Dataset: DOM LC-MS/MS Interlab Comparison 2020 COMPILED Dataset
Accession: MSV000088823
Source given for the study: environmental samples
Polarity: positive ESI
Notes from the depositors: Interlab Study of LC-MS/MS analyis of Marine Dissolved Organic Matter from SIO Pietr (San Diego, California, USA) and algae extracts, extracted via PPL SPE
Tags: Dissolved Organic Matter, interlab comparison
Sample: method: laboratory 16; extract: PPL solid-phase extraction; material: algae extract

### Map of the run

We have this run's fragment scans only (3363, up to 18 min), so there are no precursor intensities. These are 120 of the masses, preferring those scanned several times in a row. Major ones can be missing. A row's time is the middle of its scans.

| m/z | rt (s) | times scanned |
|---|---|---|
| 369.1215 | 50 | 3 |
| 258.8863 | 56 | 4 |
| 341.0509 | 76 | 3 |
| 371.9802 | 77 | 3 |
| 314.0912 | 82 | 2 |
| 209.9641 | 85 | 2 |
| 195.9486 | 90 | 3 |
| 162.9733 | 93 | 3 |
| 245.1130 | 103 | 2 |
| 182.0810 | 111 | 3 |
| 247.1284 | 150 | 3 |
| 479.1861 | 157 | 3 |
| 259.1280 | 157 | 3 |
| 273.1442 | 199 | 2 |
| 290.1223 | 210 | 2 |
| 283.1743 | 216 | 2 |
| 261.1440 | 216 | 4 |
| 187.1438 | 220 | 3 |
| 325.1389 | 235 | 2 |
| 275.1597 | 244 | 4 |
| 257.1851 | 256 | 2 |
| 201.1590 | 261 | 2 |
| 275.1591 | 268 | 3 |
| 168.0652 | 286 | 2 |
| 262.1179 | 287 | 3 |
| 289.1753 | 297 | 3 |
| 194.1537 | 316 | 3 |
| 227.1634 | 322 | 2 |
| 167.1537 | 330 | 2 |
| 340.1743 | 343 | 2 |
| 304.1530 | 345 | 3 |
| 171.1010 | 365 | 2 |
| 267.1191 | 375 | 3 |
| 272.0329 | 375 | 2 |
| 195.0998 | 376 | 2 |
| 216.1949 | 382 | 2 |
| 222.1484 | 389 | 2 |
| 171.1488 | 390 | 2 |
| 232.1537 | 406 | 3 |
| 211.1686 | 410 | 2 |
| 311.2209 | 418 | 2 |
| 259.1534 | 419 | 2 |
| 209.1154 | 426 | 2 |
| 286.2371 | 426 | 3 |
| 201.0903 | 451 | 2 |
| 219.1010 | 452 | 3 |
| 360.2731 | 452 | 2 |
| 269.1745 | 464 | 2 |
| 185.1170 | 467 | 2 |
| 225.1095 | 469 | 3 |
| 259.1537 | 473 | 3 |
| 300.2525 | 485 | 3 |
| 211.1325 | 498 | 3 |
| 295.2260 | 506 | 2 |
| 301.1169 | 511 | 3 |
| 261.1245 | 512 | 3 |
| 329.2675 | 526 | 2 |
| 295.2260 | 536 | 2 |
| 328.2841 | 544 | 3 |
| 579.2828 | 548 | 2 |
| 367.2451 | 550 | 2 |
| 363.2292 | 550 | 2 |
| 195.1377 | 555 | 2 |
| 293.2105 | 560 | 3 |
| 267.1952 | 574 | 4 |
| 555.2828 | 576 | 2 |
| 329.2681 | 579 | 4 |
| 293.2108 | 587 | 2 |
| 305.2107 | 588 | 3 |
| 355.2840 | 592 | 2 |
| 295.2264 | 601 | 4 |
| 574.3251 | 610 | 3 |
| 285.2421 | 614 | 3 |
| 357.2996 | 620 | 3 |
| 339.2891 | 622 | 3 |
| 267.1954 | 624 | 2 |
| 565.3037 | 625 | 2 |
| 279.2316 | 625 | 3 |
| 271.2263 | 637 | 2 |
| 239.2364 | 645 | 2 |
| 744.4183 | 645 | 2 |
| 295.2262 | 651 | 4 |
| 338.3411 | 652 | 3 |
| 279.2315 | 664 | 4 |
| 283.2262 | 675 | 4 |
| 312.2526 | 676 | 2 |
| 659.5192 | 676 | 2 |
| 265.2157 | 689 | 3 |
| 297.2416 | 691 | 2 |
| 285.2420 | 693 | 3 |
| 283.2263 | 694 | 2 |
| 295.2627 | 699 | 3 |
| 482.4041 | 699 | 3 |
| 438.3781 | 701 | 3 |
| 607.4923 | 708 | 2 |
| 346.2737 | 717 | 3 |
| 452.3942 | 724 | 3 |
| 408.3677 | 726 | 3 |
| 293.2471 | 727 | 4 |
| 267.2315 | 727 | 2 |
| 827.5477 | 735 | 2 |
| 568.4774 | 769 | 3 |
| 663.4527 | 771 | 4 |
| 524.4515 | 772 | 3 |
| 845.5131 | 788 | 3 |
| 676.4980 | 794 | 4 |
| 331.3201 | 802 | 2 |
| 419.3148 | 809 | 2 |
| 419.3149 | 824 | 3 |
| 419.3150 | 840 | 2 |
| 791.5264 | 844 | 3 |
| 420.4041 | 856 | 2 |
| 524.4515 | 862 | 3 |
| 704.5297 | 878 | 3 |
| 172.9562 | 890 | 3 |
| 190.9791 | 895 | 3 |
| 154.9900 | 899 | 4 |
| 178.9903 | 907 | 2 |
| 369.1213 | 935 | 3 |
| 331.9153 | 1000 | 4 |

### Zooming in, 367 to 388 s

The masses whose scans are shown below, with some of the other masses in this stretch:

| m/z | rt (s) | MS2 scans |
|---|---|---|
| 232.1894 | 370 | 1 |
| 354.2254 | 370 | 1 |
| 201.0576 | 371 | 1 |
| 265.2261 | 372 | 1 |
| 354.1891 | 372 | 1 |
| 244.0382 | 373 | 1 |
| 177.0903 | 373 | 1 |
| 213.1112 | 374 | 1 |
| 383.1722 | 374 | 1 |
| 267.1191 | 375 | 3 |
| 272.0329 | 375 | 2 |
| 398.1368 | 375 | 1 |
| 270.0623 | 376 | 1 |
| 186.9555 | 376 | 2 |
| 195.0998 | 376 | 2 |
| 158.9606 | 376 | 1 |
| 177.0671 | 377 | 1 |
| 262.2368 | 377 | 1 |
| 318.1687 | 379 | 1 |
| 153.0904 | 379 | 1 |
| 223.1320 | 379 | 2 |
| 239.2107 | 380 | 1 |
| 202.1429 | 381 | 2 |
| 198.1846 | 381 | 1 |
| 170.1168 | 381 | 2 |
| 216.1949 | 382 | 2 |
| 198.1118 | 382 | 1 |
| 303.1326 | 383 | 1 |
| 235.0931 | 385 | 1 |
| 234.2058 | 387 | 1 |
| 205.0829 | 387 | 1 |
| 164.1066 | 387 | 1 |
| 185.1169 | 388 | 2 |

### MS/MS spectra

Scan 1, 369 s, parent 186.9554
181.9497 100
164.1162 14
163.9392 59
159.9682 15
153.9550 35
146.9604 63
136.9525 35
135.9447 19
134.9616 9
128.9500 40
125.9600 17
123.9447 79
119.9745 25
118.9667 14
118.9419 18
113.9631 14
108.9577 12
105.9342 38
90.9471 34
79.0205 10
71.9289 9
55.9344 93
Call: Reads as inorganic or metal-containing ion.

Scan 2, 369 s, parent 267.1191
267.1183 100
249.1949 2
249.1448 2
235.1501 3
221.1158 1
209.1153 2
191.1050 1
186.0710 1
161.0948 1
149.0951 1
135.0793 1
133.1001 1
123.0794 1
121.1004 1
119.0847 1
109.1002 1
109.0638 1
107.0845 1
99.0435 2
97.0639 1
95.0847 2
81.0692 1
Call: Ion formula probably C12H20NaO5+. A better scan would help confirm this.
Peaks: 267.1183 = precursor | 161.0948 = C11H13O+ | 149.0951 = C10H13O+ | 135.0793 = C9H11O+ | 133.1001 = C10H13+ | 123.0794 = C8H11O+ | 121.1004 = C9H13+ | 119.0847 = C9H11+ | 109.1002 = C8H13+ | 109.0638 = C7H9O+ | 107.0845 = C8H11+ | 99.0435 = C5H7O2+ | 97.0639 = C6H9O+ | 95.0847 = C7H11+ | 81.0692 = C6H9+

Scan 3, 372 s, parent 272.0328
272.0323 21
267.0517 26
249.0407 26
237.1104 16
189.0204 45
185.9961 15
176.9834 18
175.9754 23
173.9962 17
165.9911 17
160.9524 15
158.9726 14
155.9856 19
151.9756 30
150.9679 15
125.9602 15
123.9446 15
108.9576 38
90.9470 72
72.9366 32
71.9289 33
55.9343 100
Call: Reads as inorganic or metal-containing ion.

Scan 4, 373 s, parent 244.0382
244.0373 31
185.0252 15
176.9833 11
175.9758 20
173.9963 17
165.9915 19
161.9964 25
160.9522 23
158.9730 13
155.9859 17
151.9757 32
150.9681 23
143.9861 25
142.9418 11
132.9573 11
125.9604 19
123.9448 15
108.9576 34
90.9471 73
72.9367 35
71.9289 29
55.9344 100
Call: Reads as inorganic or metal-containing ion.

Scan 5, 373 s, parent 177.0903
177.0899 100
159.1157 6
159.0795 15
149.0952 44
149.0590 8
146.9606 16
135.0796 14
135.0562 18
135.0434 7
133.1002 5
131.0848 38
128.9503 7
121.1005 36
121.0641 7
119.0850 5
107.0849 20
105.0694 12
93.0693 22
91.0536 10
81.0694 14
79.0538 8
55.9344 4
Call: Ion formula C11H13O2+; adduct and structure open.
Peaks: 177.0899 = precursor | 159.0795 = C11H11O+ loss of H2O | 149.0952 = C10H13O+ loss of CO | 149.0590 = C9H9O2+ loss of C2H4 | 135.0796 = C9H11O+ loss of C2H2O | 135.0434 = C8H7O2+ loss of C3H6 | 133.1002 = C10H13+ loss of CO2 | 131.0848 = C10H11+ loss of CH2O2 | 121.1005 = C9H13+ loss of C2O2 | 121.0641 = C8H9O+ loss of C3H4O | 119.0850 = C9H11+ loss of C2H2O2 | 107.0849 = C8H11+ loss of C3H2O2 | 105.0694 = C8H9+ loss of C3H4O2 | 93.0693 = C7H9+ loss of C4H4O2 | 91.0536 = C7H7+ loss of C4H6O2 | 81.0694 = C6H9+ loss of C5H4O2 | 79.0538 = C6H7+ loss of C5H6O2

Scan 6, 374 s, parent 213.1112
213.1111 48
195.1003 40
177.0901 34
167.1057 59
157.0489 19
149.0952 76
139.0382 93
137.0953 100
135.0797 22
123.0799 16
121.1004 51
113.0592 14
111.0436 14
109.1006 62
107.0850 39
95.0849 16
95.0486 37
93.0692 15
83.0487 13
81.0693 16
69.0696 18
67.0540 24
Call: Ion formula C11H17O4+; adduct and structure open.
Peaks: 213.1111 = precursor | 195.1003 = C11H15O3+ loss of H2O | 177.0901 = C11H13O2+ loss of 2 H2O | 167.1057 = C10H15O2+ loss of CH2O2 | 157.0489 = C7H9O4+ loss of C4H8 | 149.0952 = C10H13O+ loss of CH2O2 + H2O | 139.0382 = C7H7O3+ loss of C4H10O | 137.0953 = C9H13O+ loss of C2H4O3 | 135.0797 = C9H11O+ loss of C2H6O3 | 123.0799 = C8H11O+ loss of C3H6O3 | 121.1004 = C9H13+ loss of C2H4O4 | 113.0592 = C6H9O2+ | 111.0436 = C6H7O2+ | 109.1006 = C8H13+ | 107.0850 = C8H11+ | 95.0849 = C7H11+ | 95.0486 = C6H7O+ | 93.0692 = C7H9+ | 83.0487 = C5H7O+ | 81.0693 = C6H9+ | 69.0696 = C5H9+ | 67.0540 = C5H7+

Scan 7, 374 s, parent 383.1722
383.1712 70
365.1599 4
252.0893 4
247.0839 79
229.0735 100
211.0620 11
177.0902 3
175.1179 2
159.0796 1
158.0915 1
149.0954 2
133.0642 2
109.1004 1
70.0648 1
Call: Candidate ion formulas, none certain: C20H23N4O4+, score 0.14. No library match.

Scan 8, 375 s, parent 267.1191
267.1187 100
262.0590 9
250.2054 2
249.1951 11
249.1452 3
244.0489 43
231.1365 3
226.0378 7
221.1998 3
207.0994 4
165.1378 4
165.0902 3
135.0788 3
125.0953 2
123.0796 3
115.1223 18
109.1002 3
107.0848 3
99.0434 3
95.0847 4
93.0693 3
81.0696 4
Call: Ion formula probably C12H20NaO5+. A better scan would help confirm this.

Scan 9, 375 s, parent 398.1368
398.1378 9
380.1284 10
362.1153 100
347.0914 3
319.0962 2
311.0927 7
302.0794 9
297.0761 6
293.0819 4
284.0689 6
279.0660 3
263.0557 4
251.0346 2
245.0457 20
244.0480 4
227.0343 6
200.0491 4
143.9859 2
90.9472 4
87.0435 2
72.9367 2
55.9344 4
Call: Losses from the precursor: 2 H2O to 362.1153. Candidate ion formulas, none certain: C17H24N3O6S+, score 0.34. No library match.

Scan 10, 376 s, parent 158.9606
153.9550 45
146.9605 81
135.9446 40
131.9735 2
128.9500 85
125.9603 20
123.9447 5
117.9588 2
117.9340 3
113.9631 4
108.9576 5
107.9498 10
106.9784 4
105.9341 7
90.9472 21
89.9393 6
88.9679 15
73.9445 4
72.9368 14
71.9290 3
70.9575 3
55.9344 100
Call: Reads as inorganic or metal-containing ion.

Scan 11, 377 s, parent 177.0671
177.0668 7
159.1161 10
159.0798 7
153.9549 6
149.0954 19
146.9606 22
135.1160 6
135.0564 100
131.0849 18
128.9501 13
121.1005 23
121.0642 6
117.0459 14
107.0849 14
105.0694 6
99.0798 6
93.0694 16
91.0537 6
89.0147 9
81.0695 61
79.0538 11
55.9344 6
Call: Losses from the precursor: C2H2O to 135.0564, C2H4O2 to 117.0459. Small ions: 105.0694 C8H9+, 93.0694 C7H9+, 91.0537 C7H7+, 81.0695 C6H9+, 79.0538 C6H7+. Candidate ion formulas, none certain: C7H14O3P+, score 0.38. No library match.

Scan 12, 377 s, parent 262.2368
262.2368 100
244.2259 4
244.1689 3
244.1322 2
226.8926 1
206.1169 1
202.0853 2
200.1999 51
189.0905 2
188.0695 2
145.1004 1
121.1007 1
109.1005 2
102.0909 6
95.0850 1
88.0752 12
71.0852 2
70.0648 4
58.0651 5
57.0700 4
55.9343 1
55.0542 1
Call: Tentatively 2-[2-(2-hydroxyethoxy)ethyl-octylamino]ethanol, CCCCCCCCN(CCO)CCOCCO (C14H31NO3, [M+H]+). Likely class: Organonitrogen compounds.
Peaks: 262.2368 = precursor | 244.2259 = C14H30NO2+ loss of H2O | 200.1999 = C12H26NO+ loss of C2H6O2 | 102.0909 = C5H12NO+ | 88.0752 = C4H10NO+ | 70.0648 = C4H8N+ | 58.0651 = C3H8N+ | 57.0700 = C4H9+
Possible structures for C14H31NO3 [M+H]+ (probability): 2-[2-(2-hydroxyethoxy)ethyl-octylamino]ethanol, CCCCCCCCN(CCO)CCOCCO (0.67) | something else (0.33)

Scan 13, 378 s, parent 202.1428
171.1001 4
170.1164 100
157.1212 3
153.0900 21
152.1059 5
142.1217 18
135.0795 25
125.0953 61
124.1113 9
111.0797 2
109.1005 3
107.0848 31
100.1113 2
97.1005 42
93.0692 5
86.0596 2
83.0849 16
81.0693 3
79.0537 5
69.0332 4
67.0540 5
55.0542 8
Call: Likely formula C10H19NO3 ([M+H]+, ion C10H20NO3+). Likely class: Fatty Acyls.
Peaks: 170.1164 = C9H16NO2+ loss of CH4O | 153.0900 = C9H13O2+ | 152.1059 = C9H14NO+ | 142.1217 = C8H16NO+ loss of C2H4O2 | 135.0795 = C9H11O+ | 125.0953 = C8H13O+ loss of C2H7NO2 | 124.1113 = C8H14N+ loss of C2H6O3 | 107.0848 = C8H11+ | 97.1005 = C7H13+ | 93.0692 = C7H9+ | 83.0849 = C6H11+ | 79.0537 = C6H7+ | 67.0540 = C5H7+ | 55.0542 = C4H7+
Possible structures for C10H19NO3 [M+H]+ (probability): methyl 9-amino-9-oxononanoate, COC(=O)CCCCCCCC(N)=O (0.42) | 10-amino-10-oxodecanoic acid, NC(=O)CCCCCCCCC(=O)O (0.03) | 8-amino-3,6-dimethyl-8-oxooctanoic acid, CC(CCC(C)CC(=O)O)CC(N)=O (0.03) | something else (0.52)

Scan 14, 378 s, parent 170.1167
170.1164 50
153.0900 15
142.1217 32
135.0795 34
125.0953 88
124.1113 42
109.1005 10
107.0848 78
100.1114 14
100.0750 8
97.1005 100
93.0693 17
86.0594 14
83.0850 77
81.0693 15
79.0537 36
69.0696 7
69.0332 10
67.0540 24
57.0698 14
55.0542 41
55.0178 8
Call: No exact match. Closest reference: Azelaic acid, O=C(O)CCCCCCCC(=O)O ([M+H-H2O]+ 171.1016), shifted by -0.9840 (+HN -O). That gives C9H16NO2+. The link is tentative.
Peaks: 170.1164 = precursor | 135.0795 = C9H11O+ loss of H2O + NH3 | 125.0953 = C8H13O+ loss of CH3NO | 124.1113 = C8H14N+ loss of CH2O2 | 107.0848 = C8H11+ loss of CH5NO2 | 100.1114 = C6H14N+ loss of C3H2O2 | 97.1005 = C7H13+ loss of C2H3NO2 | 93.0693 = C7H9+ loss of C2H7NO2 | 86.0594 = C4H8NO+ loss of C5H8O | 83.0850 = C6H11+ loss of C3H5NO2 | 81.0693 = C6H9+ loss of C3H7NO2 | 79.0537 = C6H7+ loss of C3H9NO2 | 69.0696 = C5H9+ | 69.0332 = C4H5O+ | 67.0540 = C5H7+ | 55.0542 = C4H7+ | 55.0178 = C3H3O+

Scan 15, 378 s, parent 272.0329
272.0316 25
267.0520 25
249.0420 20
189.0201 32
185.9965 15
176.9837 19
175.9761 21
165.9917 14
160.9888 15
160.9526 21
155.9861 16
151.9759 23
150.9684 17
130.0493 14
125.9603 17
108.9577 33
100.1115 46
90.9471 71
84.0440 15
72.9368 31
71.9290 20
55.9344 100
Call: Reads as inorganic or metal-containing ion.

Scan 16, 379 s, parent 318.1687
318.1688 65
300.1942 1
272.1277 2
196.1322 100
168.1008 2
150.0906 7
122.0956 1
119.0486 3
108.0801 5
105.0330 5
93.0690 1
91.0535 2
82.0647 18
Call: [M+H]+ of cocaethylene (C18H23NO4); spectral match. N1(C)C2CCC1C(C(=O)OCC)C(OC(=O)c1ccccc1)C2. Compound class: Benzene and substituted derivatives.
Peaks: 318.1688 = precursor | 196.1322 = C11H18NO2+ from *C1CC2CCC(C1C(=O)OCC)N2C | 168.1008 = C9H14NO2+ | 150.0906 = C9H12NO+ | 122.0956 = C8H12N+ | 119.0486 = C8H7O+ | 108.0801 = C7H10N+ | 105.0330 = C7H5O+ benzoyl | 91.0535 = C7H7+ | 82.0647 = C5H8N+

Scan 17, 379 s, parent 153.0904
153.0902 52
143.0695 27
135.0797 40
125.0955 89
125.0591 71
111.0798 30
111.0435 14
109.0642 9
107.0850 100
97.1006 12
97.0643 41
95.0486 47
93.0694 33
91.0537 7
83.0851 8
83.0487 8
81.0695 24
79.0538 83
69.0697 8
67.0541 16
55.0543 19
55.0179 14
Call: Ion formula C9H13O2+; adduct and structure open. May be an in-source fragment.
Peaks: 153.0902 = precursor | 135.0797 = C9H11O+ loss of H2O | 125.0955 = C8H13O+ loss of CO | 125.0591 = C7H9O2+ loss of C2H4 | 111.0798 = C7H11O+ loss of C2H2O | 111.0435 = C6H7O2+ loss of C3H6 | 109.0642 = C7H9O+ loss of C2H4O | 107.0850 = C8H11+ loss of CH2O2 | 97.1006 = C7H13+ loss of C2O2 | 97.0643 = C6H9O+ loss of C3H4O | 95.0486 = C6H7O+ loss of C3H6O | 93.0694 = C7H9+ loss of C2H4O2 | 91.0537 = C7H7+ loss of C2H6O2 | 83.0851 = C6H11+ loss of C3H2O2 | 83.0487 = C5H7O+ loss of C4H6O | 81.0695 = C6H9+ loss of C3H4O2 | 79.0538 = C6H7+ loss of C3H6O2 | 69.0697 = C5H9+ loss of C4H4O2 | 67.0541 = C5H7+ loss of C4H6O2 | 55.0543 = C4H7+ loss of C5H6O2 | 55.0179 = C3H3O+ loss of C6H10O

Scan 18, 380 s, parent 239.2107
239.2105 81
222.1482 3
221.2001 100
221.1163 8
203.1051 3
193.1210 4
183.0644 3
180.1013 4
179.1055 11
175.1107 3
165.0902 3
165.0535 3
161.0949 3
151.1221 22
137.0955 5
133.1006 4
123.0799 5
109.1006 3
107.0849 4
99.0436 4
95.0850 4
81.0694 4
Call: Likely formula C14H26N2O ([M+H]+, ion C14H27N2O+).
Peaks: 239.2105 = precursor | 221.2001 = C14H25N2+ loss of H2O | 151.1221 = C9H15N2+ loss of C5H12O | 137.0955 = C9H13O+ | 123.0799 = C8H11O+ | 95.0850 = C7H11+

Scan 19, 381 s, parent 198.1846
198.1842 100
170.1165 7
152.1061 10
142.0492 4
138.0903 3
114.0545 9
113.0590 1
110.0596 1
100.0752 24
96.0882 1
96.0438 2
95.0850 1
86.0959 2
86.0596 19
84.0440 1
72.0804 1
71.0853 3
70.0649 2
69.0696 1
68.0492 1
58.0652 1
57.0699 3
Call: Ion formula C12H24NO+; adduct and structure open.
Peaks: 198.1842 = precursor | 100.0752 = C5H10NO+ loss of C7H14 | 95.0850 = C7H11+ | 86.0959 = C5H12N+ | 86.0596 = C4H8NO+ | 84.0440 = C4H6NO+ | 72.0804 = C4H10N+ | 71.0853 = C5H11+ | 70.0649 = C4H8N+ | 69.0696 = C5H9+ | 58.0652 = C3H8N+ | 57.0699 = C4H9+

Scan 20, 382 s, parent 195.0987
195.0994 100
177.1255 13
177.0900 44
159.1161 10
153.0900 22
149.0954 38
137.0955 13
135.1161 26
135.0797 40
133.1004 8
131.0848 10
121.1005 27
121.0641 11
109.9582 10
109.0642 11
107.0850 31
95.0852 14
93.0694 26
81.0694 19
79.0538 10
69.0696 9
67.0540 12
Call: Ion formula probably C9H16NaO3+.
Peaks: 195.0994 = precursor | 153.0900 = C9H13O2+ | 137.0955 = C9H13O+ | 135.0797 = C9H11O+ | 121.1005 = C9H13+ | 121.0641 = C8H9O+ | 109.0642 = C7H9O+ | 107.0850 = C8H11+ | 95.0852 = C7H11+ | 93.0694 = C7H9+ | 81.0694 = C6H9+ | 79.0538 = C6H7+ | 69.0696 = C5H9+ | 67.0540 = C5H7+

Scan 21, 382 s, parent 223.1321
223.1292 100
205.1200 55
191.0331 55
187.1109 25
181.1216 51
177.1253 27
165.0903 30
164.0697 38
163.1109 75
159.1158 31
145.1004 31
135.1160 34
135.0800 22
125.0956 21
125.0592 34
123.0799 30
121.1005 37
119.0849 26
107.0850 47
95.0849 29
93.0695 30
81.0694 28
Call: Losses from the precursor: 2 H2O to 187.1109, C2H2O to 181.1216, C2H4O2 to 163.1109, CH2O2 + H2O to 159.1158. Small ions: 159.1158 C12H15+, 145.1004 C11H13+, 135.1160 C10H15+, 135.0800 C9H11O+, 125.0956 C8H13O+, 125.0592 C7H9O2+, 123.0799 C8H11O+, 121.1005 C9H13+, 119.0849 C9H11+, 107.0850 C8H11+, 95.0849 C7H11+, 93.0695 C7H9+, 81.0694 C6H9+. No confident formula. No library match.

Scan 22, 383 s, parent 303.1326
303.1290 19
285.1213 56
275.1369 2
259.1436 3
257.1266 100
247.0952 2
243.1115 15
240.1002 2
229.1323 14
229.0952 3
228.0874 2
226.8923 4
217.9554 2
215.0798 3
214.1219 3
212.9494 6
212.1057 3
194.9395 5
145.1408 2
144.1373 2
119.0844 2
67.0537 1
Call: Likely formula C16H18N2O4 ([M+H]+, ion C16H19N2O4+).
Peaks: 285.1213 = C16H17N2O3+ loss of H2O | 257.1266 = C15H17N2O2+ loss of CH2O2 | 243.1115 = C14H15N2O2+ loss of C2H4O2 | 229.1323 = C14H17N2O+ loss of C2H2O3
Possible structures for C16H18N2O4 [M+H]+ (probability): C=CC1=C(C)C(=CC2=C(C)C(CCC(=O)O)C(=O)N2)NC1=O (0.10) | CCC1=C(C)C(=O)NC1=CC1=NC(=O)C(CCC(=O)O)=C1C (in silico) (0.07) | something else (0.83)

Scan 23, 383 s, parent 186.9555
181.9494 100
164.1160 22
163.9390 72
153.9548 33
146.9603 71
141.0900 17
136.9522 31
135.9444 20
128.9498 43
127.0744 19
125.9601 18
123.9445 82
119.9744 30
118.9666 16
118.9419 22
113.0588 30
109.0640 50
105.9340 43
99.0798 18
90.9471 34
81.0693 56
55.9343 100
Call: Reads as inorganic or metal-containing ion.

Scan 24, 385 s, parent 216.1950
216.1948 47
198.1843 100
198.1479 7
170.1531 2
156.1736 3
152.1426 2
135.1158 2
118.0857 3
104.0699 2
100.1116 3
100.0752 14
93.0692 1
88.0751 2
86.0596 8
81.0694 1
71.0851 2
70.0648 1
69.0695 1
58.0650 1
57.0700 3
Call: Likely formula C12H25NO2 ([M+H]+, ion C12H26NO2+).
Peaks: 216.1948 = precursor | 198.1843 = C12H24NO+ loss of H2O | 100.0752 = C5H10NO+ | 86.0596 = C4H8NO+

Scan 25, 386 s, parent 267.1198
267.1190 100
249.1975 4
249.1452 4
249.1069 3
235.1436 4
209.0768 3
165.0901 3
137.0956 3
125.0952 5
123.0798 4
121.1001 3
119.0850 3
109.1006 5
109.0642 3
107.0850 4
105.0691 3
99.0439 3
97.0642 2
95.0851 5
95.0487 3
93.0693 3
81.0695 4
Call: Ion formula probably C12H20NaO5+.
Peaks: 267.1190 = precursor | 165.0901 = C10H13O2+ | 137.0956 = C9H13O+ | 125.0952 = C8H13O+ | 123.0798 = C8H11O+ | 121.1001 = C9H13+ | 119.0850 = C9H11+ | 109.1006 = C8H13+ | 109.0642 = C7H9O+ | 107.0850 = C8H11+ | 105.0691 = C8H9+ | 99.0439 = C5H7O2+ | 97.0642 = C6H9O+ | 95.0851 = C7H11+ | 95.0487 = C6H7O+ | 93.0693 = C7H9+ | 81.0695 = C6H9+

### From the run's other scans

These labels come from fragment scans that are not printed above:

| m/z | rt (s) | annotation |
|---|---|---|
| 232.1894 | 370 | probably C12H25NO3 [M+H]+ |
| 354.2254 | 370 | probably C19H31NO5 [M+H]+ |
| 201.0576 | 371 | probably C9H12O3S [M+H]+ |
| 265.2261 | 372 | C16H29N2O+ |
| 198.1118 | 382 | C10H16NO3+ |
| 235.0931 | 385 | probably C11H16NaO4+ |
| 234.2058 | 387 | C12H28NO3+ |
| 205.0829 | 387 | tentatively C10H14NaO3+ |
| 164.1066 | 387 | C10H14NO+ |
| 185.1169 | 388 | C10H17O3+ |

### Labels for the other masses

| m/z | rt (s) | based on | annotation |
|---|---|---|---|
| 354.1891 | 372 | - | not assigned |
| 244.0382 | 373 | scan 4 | probably an inorganic or metal-containing ion |
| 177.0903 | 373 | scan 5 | C11H13O2+ |
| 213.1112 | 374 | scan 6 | C11H17O4+ |
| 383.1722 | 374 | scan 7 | not assigned |
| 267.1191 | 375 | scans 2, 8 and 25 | tentatively C12H20NaO5+ |
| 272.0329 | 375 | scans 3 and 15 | probably an inorganic or metal-containing ion |
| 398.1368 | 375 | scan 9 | not assigned |
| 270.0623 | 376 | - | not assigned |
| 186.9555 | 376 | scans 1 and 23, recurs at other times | probably an inorganic or metal-containing ion (perhaps background, or a peak's tail) |
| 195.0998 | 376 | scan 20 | tentatively C9H16NaO3+ |
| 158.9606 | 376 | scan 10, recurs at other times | probably an inorganic or metal-containing ion (perhaps background, or a peak's tail) |
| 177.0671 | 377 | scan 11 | not assigned |
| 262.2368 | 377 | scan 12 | tentatively 2-[2-(2-hydroxyethoxy)ethyl-octylamino]ethanol, C14H31NO3 [M+H]+, usually a lab contaminant |
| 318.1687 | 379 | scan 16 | putatively cocaethylene, C18H23NO4 [M+H]+ |
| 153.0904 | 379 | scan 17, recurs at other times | C9H13O2+ (perhaps background, or a peak's tail) |
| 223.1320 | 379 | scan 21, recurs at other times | not assigned (perhaps background, or a peak's tail) |
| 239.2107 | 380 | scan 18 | probably C14H26N2O [M+H]+ |
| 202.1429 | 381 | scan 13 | probably C10H19NO3 [M+H]+ |
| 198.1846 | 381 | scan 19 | C12H24NO+ |
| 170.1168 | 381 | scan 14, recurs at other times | C9H16NO2+ (perhaps background, or a peak's tail) |
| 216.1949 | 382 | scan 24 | probably C12H25NO2 [M+H]+ |
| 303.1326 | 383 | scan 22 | probably C16H18N2O4 [M+H]+ |